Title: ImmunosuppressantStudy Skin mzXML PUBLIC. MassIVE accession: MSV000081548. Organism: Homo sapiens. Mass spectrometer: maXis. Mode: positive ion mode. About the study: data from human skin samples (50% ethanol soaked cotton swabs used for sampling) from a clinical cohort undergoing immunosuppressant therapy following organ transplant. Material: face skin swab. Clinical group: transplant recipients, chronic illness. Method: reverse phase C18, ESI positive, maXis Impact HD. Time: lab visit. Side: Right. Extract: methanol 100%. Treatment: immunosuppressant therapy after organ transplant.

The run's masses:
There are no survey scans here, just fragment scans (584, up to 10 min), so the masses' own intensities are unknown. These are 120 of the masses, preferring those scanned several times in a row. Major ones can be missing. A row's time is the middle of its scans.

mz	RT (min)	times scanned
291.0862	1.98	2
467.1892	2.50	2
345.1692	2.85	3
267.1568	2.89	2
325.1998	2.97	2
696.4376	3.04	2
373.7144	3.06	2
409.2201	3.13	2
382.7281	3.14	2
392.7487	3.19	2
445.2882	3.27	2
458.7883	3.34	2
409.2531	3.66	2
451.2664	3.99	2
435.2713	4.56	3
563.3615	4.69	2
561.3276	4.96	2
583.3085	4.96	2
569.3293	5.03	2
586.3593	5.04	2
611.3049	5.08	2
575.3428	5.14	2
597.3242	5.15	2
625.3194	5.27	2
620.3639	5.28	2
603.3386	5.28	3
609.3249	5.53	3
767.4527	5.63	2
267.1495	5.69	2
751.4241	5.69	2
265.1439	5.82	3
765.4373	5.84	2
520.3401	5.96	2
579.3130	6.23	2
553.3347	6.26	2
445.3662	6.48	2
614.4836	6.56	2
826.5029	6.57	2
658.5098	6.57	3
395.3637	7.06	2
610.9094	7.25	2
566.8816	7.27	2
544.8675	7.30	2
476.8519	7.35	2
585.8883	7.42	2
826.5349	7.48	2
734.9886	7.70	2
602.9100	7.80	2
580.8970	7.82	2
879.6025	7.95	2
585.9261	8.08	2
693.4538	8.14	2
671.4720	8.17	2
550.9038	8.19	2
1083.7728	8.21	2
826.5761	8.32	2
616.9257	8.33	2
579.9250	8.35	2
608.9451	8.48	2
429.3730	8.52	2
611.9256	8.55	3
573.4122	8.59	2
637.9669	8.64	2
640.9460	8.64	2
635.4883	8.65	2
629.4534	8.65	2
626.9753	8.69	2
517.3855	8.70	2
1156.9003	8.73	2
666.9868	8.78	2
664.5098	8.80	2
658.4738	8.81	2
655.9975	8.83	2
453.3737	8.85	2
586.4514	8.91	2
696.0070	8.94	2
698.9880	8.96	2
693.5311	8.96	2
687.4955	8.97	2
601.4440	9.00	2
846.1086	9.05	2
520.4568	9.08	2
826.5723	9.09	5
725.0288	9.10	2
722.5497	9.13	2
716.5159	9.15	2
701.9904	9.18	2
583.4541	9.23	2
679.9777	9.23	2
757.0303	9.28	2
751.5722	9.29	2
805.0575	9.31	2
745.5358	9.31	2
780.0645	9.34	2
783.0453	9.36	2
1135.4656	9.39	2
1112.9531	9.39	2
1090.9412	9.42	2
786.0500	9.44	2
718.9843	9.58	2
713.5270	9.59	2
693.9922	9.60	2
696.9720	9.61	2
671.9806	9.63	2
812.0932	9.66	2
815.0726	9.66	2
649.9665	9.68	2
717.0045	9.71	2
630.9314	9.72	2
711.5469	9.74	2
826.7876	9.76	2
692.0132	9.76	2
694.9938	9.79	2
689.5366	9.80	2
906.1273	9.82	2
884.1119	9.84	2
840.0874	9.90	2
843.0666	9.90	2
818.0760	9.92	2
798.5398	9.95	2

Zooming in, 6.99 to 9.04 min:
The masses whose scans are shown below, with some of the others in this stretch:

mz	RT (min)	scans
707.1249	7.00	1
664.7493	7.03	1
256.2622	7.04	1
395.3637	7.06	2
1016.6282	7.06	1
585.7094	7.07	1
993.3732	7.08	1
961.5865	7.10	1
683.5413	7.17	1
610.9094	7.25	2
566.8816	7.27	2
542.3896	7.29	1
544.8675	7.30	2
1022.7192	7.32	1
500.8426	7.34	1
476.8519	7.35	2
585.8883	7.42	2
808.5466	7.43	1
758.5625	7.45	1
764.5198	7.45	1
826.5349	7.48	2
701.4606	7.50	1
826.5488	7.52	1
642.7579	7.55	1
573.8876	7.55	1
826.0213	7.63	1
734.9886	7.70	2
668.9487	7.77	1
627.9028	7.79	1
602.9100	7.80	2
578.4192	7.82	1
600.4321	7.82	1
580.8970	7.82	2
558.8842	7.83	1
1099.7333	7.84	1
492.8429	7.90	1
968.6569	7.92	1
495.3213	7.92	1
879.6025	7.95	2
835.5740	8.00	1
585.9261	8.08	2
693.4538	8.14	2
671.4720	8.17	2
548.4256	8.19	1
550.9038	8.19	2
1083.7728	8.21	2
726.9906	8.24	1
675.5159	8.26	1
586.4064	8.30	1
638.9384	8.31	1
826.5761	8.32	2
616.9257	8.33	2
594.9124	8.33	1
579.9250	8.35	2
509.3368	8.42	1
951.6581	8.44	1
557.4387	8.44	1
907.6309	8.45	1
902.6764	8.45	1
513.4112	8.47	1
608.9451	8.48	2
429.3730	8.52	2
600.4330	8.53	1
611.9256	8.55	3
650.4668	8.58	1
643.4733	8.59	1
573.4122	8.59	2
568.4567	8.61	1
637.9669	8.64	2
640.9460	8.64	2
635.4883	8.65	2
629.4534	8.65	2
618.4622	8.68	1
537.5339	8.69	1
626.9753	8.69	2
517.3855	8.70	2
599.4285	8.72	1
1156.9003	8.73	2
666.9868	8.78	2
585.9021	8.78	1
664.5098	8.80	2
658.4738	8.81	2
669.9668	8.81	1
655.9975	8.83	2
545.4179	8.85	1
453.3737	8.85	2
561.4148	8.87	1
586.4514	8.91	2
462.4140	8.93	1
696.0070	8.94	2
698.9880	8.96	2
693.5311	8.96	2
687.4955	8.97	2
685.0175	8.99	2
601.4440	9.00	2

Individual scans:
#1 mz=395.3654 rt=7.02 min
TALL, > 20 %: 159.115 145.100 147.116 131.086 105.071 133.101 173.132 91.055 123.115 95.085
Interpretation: Ion formula probably C29H47+. Likely class: Steroids and steroid derivatives.
Structure candidates, most likely first: 19% Ikshusterol, CCC(CCC(C)C1CCC2C3C(O)C=C4CC(O)CCC4(C)C3CCC12C)C(C)C as [M+H-2H2O]+; 4% Stigmast-4-ene-3,6-diol, CCC(CCC(C)C1CCC2C3CC(O)C4=CC(O)CCC4(C)C3CCC12C)C(C)C as [M+H-2H2O]+; 4% CCC(CCC(C)C1CCC2C3C=CC4=CC=CCC4(C)C3CCC12C)C(C)C as [M+H]+; 73% other
Annotated peaks: m/z 91.055 C7H7+; m/z 95.085 C7H11+; m/z 105.071 C8H9+; m/z 131.086 C10H11+; m/z 147.116 C11H15+; m/z 173.132 C13H17+

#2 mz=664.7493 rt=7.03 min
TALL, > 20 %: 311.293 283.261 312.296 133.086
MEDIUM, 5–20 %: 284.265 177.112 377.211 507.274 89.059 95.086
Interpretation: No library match. No formula scored well. Low-mass fragments fit 95.086 C7H11+, 89.059 C4H9O2+.

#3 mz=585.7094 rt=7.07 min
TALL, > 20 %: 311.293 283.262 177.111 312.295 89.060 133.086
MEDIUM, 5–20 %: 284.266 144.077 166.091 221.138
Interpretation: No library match. No formula scored well. Low-mass fragments fit 89.060 C4H9O2+. Often a marker: 89.060 (polyethylene glycol unit); isomers are possible.

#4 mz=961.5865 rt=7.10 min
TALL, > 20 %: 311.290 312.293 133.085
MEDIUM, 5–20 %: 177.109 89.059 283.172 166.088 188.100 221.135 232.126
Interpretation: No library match. No formula scored well. Low-mass fragments fit 89.059 C4H9O2+.

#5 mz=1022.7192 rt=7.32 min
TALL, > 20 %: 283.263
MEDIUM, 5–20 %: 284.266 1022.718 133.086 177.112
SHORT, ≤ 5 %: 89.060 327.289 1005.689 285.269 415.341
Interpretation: Likely formula C50H100O19 ([M+NH4]+, ion C50H104NO19+).
Structure candidates for C50H100O19 [M+NH4]+, most likely first: 18% CCCCCCCCCCCCCCCC(=O)OCCOCCOCCOCCOCCOCCOCCOCCOCCOCCOCCOCCOCCOCCOCCOCCOCCO (in silico); 82% other

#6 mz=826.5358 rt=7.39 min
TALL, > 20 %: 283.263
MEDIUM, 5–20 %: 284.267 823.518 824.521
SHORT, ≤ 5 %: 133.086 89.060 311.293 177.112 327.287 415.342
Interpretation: A weak lead: PC 40:9;O, C48H78NO9P, [M+H-H2O]+. A better scan would help confirm this.

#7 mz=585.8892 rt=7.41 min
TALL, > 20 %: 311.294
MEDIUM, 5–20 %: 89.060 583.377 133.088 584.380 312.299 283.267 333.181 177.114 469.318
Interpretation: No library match. No formula scored well. Low-mass fragments fit 89.060 C4H9O2+. Often a marker: 89.060 (polyethylene glycol unit); isomers are possible.

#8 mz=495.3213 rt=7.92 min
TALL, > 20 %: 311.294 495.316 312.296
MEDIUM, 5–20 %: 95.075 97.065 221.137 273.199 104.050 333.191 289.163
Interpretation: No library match. No formula scored well. Low-mass fragments fit 104.050 C7H6N+, 97.065 C6H9O+.

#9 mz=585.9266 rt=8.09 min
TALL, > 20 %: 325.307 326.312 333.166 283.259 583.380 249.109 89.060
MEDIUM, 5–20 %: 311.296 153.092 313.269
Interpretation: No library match. No formula scored well. Low-mass fragments fit 89.060 C4H9O2+. Often a marker: 89.060 (polyethylene glycol unit); isomers are possible.

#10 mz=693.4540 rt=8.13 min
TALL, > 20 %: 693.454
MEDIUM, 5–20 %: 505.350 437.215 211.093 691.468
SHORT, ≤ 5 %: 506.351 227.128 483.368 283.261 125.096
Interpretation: Ion formula probably C37H66NaO10+.
Annotated peaks: m/z 125.096 C8H13O+; m/z 211.093 C9H16NaO4+; m/z 227.128 C12H19O4+; m/z 437.215 C21H34NaO8+; m/z 693.454 C37H66NaO10+ precursor

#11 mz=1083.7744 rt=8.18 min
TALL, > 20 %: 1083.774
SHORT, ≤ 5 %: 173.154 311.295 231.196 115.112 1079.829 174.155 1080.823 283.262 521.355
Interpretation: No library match. No formula scored well. Low-mass fragments fit 115.112 C7H15O+.

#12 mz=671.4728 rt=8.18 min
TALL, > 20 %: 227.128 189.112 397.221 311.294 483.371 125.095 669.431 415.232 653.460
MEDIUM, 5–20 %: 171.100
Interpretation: Ion formula probably C37H67O10+.
Annotated peaks: m/z 125.095 C8H13O+; m/z 189.112 C9H17O4+; m/z 227.128 C12H19O4+; m/z 397.221 C21H33O7+; m/z 415.232 C21H35O8+; m/z 653.460 C37H65O9+ loss of H2O

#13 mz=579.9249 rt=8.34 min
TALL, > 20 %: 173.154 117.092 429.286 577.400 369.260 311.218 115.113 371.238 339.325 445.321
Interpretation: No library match. No formula scored well. Low-mass fragments fit 173.154 C10H21O2+, 117.092 C6H13O2+.

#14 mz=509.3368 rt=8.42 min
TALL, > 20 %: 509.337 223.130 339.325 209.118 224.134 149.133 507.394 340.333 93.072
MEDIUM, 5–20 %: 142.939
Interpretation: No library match. No formula scored well. Low-mass fragments fit 149.133 C11H17+.

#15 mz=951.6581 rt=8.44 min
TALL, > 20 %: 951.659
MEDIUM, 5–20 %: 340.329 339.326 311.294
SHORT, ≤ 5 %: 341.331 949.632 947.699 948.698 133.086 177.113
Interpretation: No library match. No formula scored well.

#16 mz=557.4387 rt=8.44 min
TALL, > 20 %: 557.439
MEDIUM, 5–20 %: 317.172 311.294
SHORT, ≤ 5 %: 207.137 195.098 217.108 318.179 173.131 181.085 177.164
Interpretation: The ion is C30H62NaO7+. This ion alone may not settle the call.

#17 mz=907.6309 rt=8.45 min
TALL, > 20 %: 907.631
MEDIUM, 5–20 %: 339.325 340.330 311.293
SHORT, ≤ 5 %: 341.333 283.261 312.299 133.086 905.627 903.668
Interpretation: Ion formula probably C46H92NaO15+. This ion alone may not settle the call.

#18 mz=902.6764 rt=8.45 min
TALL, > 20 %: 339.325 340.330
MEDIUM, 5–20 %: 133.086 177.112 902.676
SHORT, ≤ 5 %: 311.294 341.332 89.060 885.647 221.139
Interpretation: [M+NH4]+ of C46H92O15; a weak lead is CCCCCCCCCCCCCCCCCCCC(=O)OCCOCCOCCOCCOCCOCCOCCOCCOCCOCCOCCOCCOCCO or something close to it.
Annotated peaks: m/z 339.325 C22H43O2+; m/z 902.676 C46H96NO15+ precursor

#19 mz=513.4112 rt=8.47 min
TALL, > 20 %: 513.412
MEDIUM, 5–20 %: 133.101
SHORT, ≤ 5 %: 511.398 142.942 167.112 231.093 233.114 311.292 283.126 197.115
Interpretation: Ion formula probably C28H58NaO6+. This ion alone may not settle the call.

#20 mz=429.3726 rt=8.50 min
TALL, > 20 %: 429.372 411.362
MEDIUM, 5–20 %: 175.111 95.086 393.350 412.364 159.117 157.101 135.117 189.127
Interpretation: [M+H]+ of C29H48O2; a weak lead is CCC(CCC(C)C1CCC2C3C(=O)C=C4CC(O)CCC4(C)C3CCC12C)C(C)C or something close to it. Likely class: Steroids and steroid derivatives.
Structure candidates for C29H48O2 [M+H]+, most likely first: 24% CCC(CCC(C)C1CCC2C3C(=O)C=C4CC(O)CCC4(C)C3CCC12C)C(C)C; 10% 6alpha-hydroxystigmast-4-en-3-one, CCC(CCC(C)C1CCC2C3CC(O)C4=CC(=O)CCC4(C)C3CCC12C)C(C)C; 5% CCC(CCC(C)C1CCC2C3C(C=O)=C4CC(O)CCC4(C)C3CCC12C)C(C)C; 61% other
Annotated peaks: m/z 95.086 C7H11+; m/z 135.117 C10H15+; m/z 157.101 C12H13+; m/z 159.117 C12H15+; m/z 175.111 C12H15O+; m/z 189.127 C13H17O+; m/z 393.350 C29H45+ loss of 2 H2O; m/z 411.362 C29H47O+ loss of H2O; m/z 429.372 C29H49O2+ precursor

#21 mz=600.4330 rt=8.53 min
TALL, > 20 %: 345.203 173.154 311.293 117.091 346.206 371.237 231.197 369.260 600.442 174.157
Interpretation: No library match. No formula scored well. Low-mass fragments fit 173.154 C10H21O2+.

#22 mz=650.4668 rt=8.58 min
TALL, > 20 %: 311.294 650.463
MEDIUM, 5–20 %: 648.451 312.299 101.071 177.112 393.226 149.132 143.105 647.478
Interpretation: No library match. No formula scored well. Low-mass fragments fit 149.132 C11H17+, 101.071 C4H9N2O+.

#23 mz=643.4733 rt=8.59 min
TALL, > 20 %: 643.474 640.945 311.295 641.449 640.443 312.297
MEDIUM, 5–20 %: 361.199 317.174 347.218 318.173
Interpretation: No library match. No formula scored well.

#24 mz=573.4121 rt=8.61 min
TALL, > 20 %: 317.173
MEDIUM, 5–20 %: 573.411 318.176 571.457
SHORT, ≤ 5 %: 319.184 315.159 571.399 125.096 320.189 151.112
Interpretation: Likely formula C33H58O6 ([M+Na]+, ion C33H58NaO6+).
Annotated peaks: m/z 317.173 C17H26NaO4+; m/z 573.411 C33H58NaO6+ precursor

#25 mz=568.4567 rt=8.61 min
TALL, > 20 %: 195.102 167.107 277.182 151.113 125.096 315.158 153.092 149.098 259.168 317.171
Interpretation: Appears at about the same time as scan 24, and the two masses fit one molecule, C33H58O6, as [M+Na]+ there and [M+NH4]+ here. So this ion is probably C33H62NO6+.

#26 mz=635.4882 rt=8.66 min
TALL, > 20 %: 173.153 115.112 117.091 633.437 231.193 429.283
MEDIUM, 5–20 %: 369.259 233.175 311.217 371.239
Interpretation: Ion formula probably C38H67O7+. A better scan would help confirm this.
Annotated peaks: m/z 115.112 C7H15O+; m/z 117.091 C6H13O2+; m/z 173.153 C10H21O2+; m/z 233.175 C12H25O4+; m/z 429.283 C23H41O7+

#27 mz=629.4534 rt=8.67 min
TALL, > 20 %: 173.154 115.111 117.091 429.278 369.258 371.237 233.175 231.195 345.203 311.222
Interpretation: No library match. No formula scored well. Low-mass fragments fit 117.091 C6H13O2+.

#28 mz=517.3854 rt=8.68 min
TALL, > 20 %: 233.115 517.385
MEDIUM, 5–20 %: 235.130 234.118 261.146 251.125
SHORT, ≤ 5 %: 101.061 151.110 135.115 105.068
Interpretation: Likely formula C30H54O5 ([M+Na]+, ion C30H54NaO5+).
Annotated peaks: m/z 233.115 C12H18NaO3+; m/z 235.130 C12H20NaO3+; m/z 251.125 C12H20NaO4+; m/z 261.146 C14H22NaO3+; m/z 517.385 C30H54NaO5+ precursor

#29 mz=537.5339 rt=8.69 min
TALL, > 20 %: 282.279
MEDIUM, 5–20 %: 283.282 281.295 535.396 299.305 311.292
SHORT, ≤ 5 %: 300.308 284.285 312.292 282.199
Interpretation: Ion formula probably C34H69N2O2+. A better scan would help confirm this.
Structure candidates for C34H68N2O2 [M+H]+, most likely first: 25% N-[2-(hexadecanoylamino)ethyl]hexadecanamide, CCCCCCCCCCCCCCCC(=O)NCCNC(=O)CCCCCCCCCCCCCCC; 3% 2-hexyl-N-[2-(2-hexyldecanoylamino)ethyl]decanamide, CCCCCCCCC(CCCCCC)C(=O)NCCNC(=O)C(CCCCCC)CCCCCCCC; 72% other
Annotated peaks: m/z 281.295 C18H37N2+; m/z 282.279 C18H36NO+; m/z 299.305 C18H39N2O+

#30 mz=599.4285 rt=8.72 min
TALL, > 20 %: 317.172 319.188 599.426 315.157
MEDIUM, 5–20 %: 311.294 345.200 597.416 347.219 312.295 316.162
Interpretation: Ion formula probably C35H60NaO6+. A better scan would help confirm this.
Annotated peaks: m/z 315.157 C17H24NaO4+; m/z 317.172 C17H26NaO4+; m/z 319.188 C17H28NaO4+; m/z 347.219 C19H32NaO4+; m/z 599.426 C35H60NaO6+ precursor

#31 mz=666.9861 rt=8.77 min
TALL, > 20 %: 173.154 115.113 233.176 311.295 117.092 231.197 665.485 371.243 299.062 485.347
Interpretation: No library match. No formula scored well. Low-mass fragments fit 115.113 C7H15O+.

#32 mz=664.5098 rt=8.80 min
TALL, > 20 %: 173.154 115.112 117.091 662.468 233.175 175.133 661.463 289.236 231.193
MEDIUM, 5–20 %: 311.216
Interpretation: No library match. No formula scored well. Low-mass fragments fit 173.154 C10H21O2+, 115.112 C7H15O+.

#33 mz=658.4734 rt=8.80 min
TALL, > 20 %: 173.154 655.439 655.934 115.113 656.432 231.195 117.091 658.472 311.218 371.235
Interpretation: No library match. No formula scored well. Low-mass fragments fit 117.091 C6H13O2+, 115.113 C7H15O+.

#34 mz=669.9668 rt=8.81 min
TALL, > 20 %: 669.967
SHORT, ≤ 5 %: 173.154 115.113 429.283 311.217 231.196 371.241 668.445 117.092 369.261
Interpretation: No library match. No formula scored well. Low-mass fragments fit 117.092 C6H13O2+, 115.113 C7H15O+.

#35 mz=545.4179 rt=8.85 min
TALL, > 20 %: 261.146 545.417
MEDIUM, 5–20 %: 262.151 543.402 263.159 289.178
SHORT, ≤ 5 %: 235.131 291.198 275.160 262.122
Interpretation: Ion formula probably C32H58NaO5+.
Annotated peaks: m/z 235.131 C12H20NaO3+; m/z 261.146 C14H22NaO3+; m/z 275.160 C15H24NaO3+; m/z 289.178 C16H26NaO3+; m/z 545.417 C32H58NaO5+ precursor

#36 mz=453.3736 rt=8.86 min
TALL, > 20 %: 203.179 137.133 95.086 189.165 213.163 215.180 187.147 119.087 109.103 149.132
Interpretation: The ion is C31H49O2+. Likely class: Prenol lipids.
Annotated peaks: m/z 95.086 C7H11+; m/z 137.133 C10H17+; m/z 149.132 C11H17+; m/z 189.165 C14H21+; m/z 203.179 C15H23+; m/z 213.163 C16H21+; m/z 215.180 C16H23+

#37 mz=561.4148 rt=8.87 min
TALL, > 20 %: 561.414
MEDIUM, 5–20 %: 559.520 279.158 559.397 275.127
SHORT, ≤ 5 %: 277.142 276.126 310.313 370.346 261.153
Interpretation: Ion formula probably C34H57O6+.

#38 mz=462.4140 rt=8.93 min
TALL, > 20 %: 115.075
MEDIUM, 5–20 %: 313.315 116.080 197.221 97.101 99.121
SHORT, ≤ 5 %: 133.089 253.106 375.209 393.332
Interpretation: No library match. Tentative formulas, best first: C26H56NO5+ 0.41. Low-mass fragments fit 97.101 C7H13+.

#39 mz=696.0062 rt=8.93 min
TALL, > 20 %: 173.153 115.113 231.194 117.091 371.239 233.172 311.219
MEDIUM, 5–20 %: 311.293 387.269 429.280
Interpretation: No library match. No formula scored well. Low-mass fragments fit 117.091 C6H13O2+, 115.113 C7H15O+.

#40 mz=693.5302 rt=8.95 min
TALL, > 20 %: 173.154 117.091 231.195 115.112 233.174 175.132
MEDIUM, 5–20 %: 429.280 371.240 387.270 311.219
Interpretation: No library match. No formula scored well. Low-mass fragments fit 117.091 C6H13O2+, 115.112 C7H15O+.

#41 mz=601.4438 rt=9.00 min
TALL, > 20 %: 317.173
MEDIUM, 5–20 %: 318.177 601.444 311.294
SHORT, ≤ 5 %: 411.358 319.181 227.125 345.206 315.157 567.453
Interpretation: Ion formula probably C37H61O6+. A better scan would help confirm this.
Annotated peaks: m/z 317.173 C19H25O4+; m/z 601.444 C37H61O6+ precursor

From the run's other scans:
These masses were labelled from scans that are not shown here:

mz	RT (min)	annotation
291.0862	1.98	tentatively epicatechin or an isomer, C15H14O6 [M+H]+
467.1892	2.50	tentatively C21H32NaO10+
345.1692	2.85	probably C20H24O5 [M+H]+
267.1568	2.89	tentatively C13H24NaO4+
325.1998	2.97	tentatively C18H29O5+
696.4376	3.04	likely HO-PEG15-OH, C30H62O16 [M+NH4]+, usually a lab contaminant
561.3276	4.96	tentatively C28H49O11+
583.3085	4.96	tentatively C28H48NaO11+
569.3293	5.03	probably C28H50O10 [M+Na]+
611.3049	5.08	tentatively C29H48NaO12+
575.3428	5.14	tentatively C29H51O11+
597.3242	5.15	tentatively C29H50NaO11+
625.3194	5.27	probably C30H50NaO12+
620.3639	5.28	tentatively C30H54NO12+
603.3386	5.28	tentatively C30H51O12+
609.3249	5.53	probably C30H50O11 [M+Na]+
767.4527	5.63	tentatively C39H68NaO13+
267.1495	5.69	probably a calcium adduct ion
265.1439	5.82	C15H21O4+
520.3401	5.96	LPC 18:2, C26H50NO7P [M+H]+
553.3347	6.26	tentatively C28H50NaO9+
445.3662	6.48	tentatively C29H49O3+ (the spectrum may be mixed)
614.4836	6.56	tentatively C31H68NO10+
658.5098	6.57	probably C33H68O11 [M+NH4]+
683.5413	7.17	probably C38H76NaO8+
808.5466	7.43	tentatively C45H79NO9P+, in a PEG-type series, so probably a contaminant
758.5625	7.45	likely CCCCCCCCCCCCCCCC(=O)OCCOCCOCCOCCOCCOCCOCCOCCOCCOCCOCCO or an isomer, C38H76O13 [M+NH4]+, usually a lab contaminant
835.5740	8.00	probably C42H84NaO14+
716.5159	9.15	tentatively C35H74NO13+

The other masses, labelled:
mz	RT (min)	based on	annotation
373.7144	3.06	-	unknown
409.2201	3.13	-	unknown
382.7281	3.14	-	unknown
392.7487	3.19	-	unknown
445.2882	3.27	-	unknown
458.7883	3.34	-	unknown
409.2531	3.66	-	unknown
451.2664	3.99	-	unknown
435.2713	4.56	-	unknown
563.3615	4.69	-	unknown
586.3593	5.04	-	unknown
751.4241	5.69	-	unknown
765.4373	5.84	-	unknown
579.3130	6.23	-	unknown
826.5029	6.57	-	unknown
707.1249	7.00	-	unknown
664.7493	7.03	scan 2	unknown
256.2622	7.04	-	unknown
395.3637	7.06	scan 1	tentatively C29H47+
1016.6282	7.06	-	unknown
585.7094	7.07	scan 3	unknown
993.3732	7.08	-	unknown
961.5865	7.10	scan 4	unknown
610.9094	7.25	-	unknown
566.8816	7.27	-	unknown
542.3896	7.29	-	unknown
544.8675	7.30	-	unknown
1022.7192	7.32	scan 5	probably C50H100O19 [M+NH4]+
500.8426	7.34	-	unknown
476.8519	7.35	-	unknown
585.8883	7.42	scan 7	unknown
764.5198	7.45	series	likely an ethoxylated polymer, one of a series 44.026 Da apart in neutral mass
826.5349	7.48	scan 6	tentatively PC 40:9;O, C48H78NO9P [M+H-H2O]+
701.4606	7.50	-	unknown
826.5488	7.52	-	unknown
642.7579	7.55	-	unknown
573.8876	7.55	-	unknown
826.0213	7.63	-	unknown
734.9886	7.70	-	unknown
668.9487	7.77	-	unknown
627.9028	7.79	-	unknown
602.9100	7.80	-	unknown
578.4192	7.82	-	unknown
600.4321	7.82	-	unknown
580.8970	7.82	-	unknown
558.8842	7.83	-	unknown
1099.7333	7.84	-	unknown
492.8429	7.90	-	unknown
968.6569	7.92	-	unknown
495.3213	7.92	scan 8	unknown
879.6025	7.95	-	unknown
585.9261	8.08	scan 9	unknown
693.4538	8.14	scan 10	tentatively C37H66NaO10+
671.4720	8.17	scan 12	tentatively C37H67O10+
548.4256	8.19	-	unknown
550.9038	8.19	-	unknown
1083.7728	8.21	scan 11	unknown
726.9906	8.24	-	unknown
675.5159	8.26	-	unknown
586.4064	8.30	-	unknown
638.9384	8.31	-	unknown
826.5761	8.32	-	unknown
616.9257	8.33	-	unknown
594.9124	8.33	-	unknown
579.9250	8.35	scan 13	unknown
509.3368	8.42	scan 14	unknown
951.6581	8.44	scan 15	unknown
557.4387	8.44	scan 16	probably C30H62NaO7+
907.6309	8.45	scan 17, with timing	probably [M+Na]+ of the molecule that gives 902.6764 (C46H92O15), usually a lab contaminant
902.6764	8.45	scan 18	tentatively CCCCCCCCCCCCCCCCCCCC(=O)OCCOCCOCCOCCOCCOCCOCCOCCOCCOCCOCCOCCOCCO or an isomer, C46H92O15 [M+NH4]+, usually a lab contaminant
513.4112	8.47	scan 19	tentatively C28H58NaO6+
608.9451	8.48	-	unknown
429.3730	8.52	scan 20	tentatively CCC(CCC(C)C1CCC2C3C(=O)C=C4CC(O)CCC4(C)C3CCC12C)C(C)C or an isomer, C29H48O2 [M+H]+
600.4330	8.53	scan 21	unknown
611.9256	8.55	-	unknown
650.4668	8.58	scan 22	unknown
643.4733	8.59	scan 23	unknown
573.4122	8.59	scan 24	probably C33H58O6 [M+Na]+
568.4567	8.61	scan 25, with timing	probably [M+NH4]+ of the molecule that gives 573.4122 (C33H58O6)
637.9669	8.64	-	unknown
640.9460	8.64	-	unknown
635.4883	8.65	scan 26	tentatively C38H67O7+
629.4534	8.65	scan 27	unknown
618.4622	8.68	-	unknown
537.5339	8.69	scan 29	tentatively C34H69N2O2+
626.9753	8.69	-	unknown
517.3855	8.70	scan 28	probably C30H54O5 [M+Na]+
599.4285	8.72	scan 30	tentatively C35H60NaO6+
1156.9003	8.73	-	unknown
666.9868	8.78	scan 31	unknown
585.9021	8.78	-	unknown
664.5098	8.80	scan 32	unknown
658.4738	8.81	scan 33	unknown
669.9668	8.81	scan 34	unknown
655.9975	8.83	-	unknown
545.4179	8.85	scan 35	tentatively C32H58NaO5+
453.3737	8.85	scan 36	C31H49O2+
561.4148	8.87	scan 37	tentatively C34H57O6+
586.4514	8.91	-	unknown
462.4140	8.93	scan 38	unknown
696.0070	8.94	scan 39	unknown
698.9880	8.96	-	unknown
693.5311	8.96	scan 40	unknown
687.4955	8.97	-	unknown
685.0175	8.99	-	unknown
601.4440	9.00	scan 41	tentatively C37H61O6+
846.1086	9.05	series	likely an ethoxylated polymer, one of a series 44.026 Da apart in neutral mass
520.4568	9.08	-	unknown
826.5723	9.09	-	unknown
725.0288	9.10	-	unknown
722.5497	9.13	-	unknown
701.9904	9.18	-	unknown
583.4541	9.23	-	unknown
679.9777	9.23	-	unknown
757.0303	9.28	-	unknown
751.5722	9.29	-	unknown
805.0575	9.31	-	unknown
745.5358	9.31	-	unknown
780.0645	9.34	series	likely an ethoxylated polymer, one of a series 44.026 Da apart in neutral mass
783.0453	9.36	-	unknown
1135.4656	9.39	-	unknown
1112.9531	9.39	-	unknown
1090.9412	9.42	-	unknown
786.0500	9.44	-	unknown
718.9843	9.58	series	likely an ethoxylated polymer, one of a series 44.026 Da apart in neutral mass
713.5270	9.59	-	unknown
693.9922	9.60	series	likely an ethoxylated polymer, one of a series 44.026 Da apart in neutral mass
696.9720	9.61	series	likely an ethoxylated polymer, one of a series 44.026 Da apart in neutral mass
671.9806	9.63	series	likely an ethoxylated polymer, one of a series 44.026 Da apart in neutral mass
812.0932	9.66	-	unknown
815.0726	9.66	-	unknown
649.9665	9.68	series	likely an ethoxylated polymer, one of a series 44.026 Da apart in neutral mass
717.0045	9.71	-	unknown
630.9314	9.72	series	likely an ethoxylated polymer, one of a series 44.026 Da apart in neutral mass
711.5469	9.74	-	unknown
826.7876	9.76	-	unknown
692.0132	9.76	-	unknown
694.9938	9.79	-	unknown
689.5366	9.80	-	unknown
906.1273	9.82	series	likely an ethoxylated polymer, one of a series 44.026 Da apart in neutral mass
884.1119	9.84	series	likely an ethoxylated polymer, one of a series 44.026 Da apart in neutral mass
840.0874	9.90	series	likely an ethoxylated polymer, one of a series 44.026 Da apart in neutral mass
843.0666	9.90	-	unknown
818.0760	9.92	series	likely an ethoxylated polymer, one of a series 44.026 Da apart in neutral mass
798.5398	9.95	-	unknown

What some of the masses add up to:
- At 8.45 min, 2 masses probably come from one molecule, tentatively CCCCCCCCCCCCCCCCCCCC(=O)OCCOCCOCCOCCOCCOCCOCCOCCOCCOCCOCCOCCOCCO or an isomer (C46H92O15), usually a lab contaminant: 902.6764 [M+NH4]+ and 907.6309 [M+Na]+.
- At 8.59 min, 2 masses probably come from one molecule, C33H58O6: 573.4122 [M+Na]+ and 568.4567 [M+NH4]+.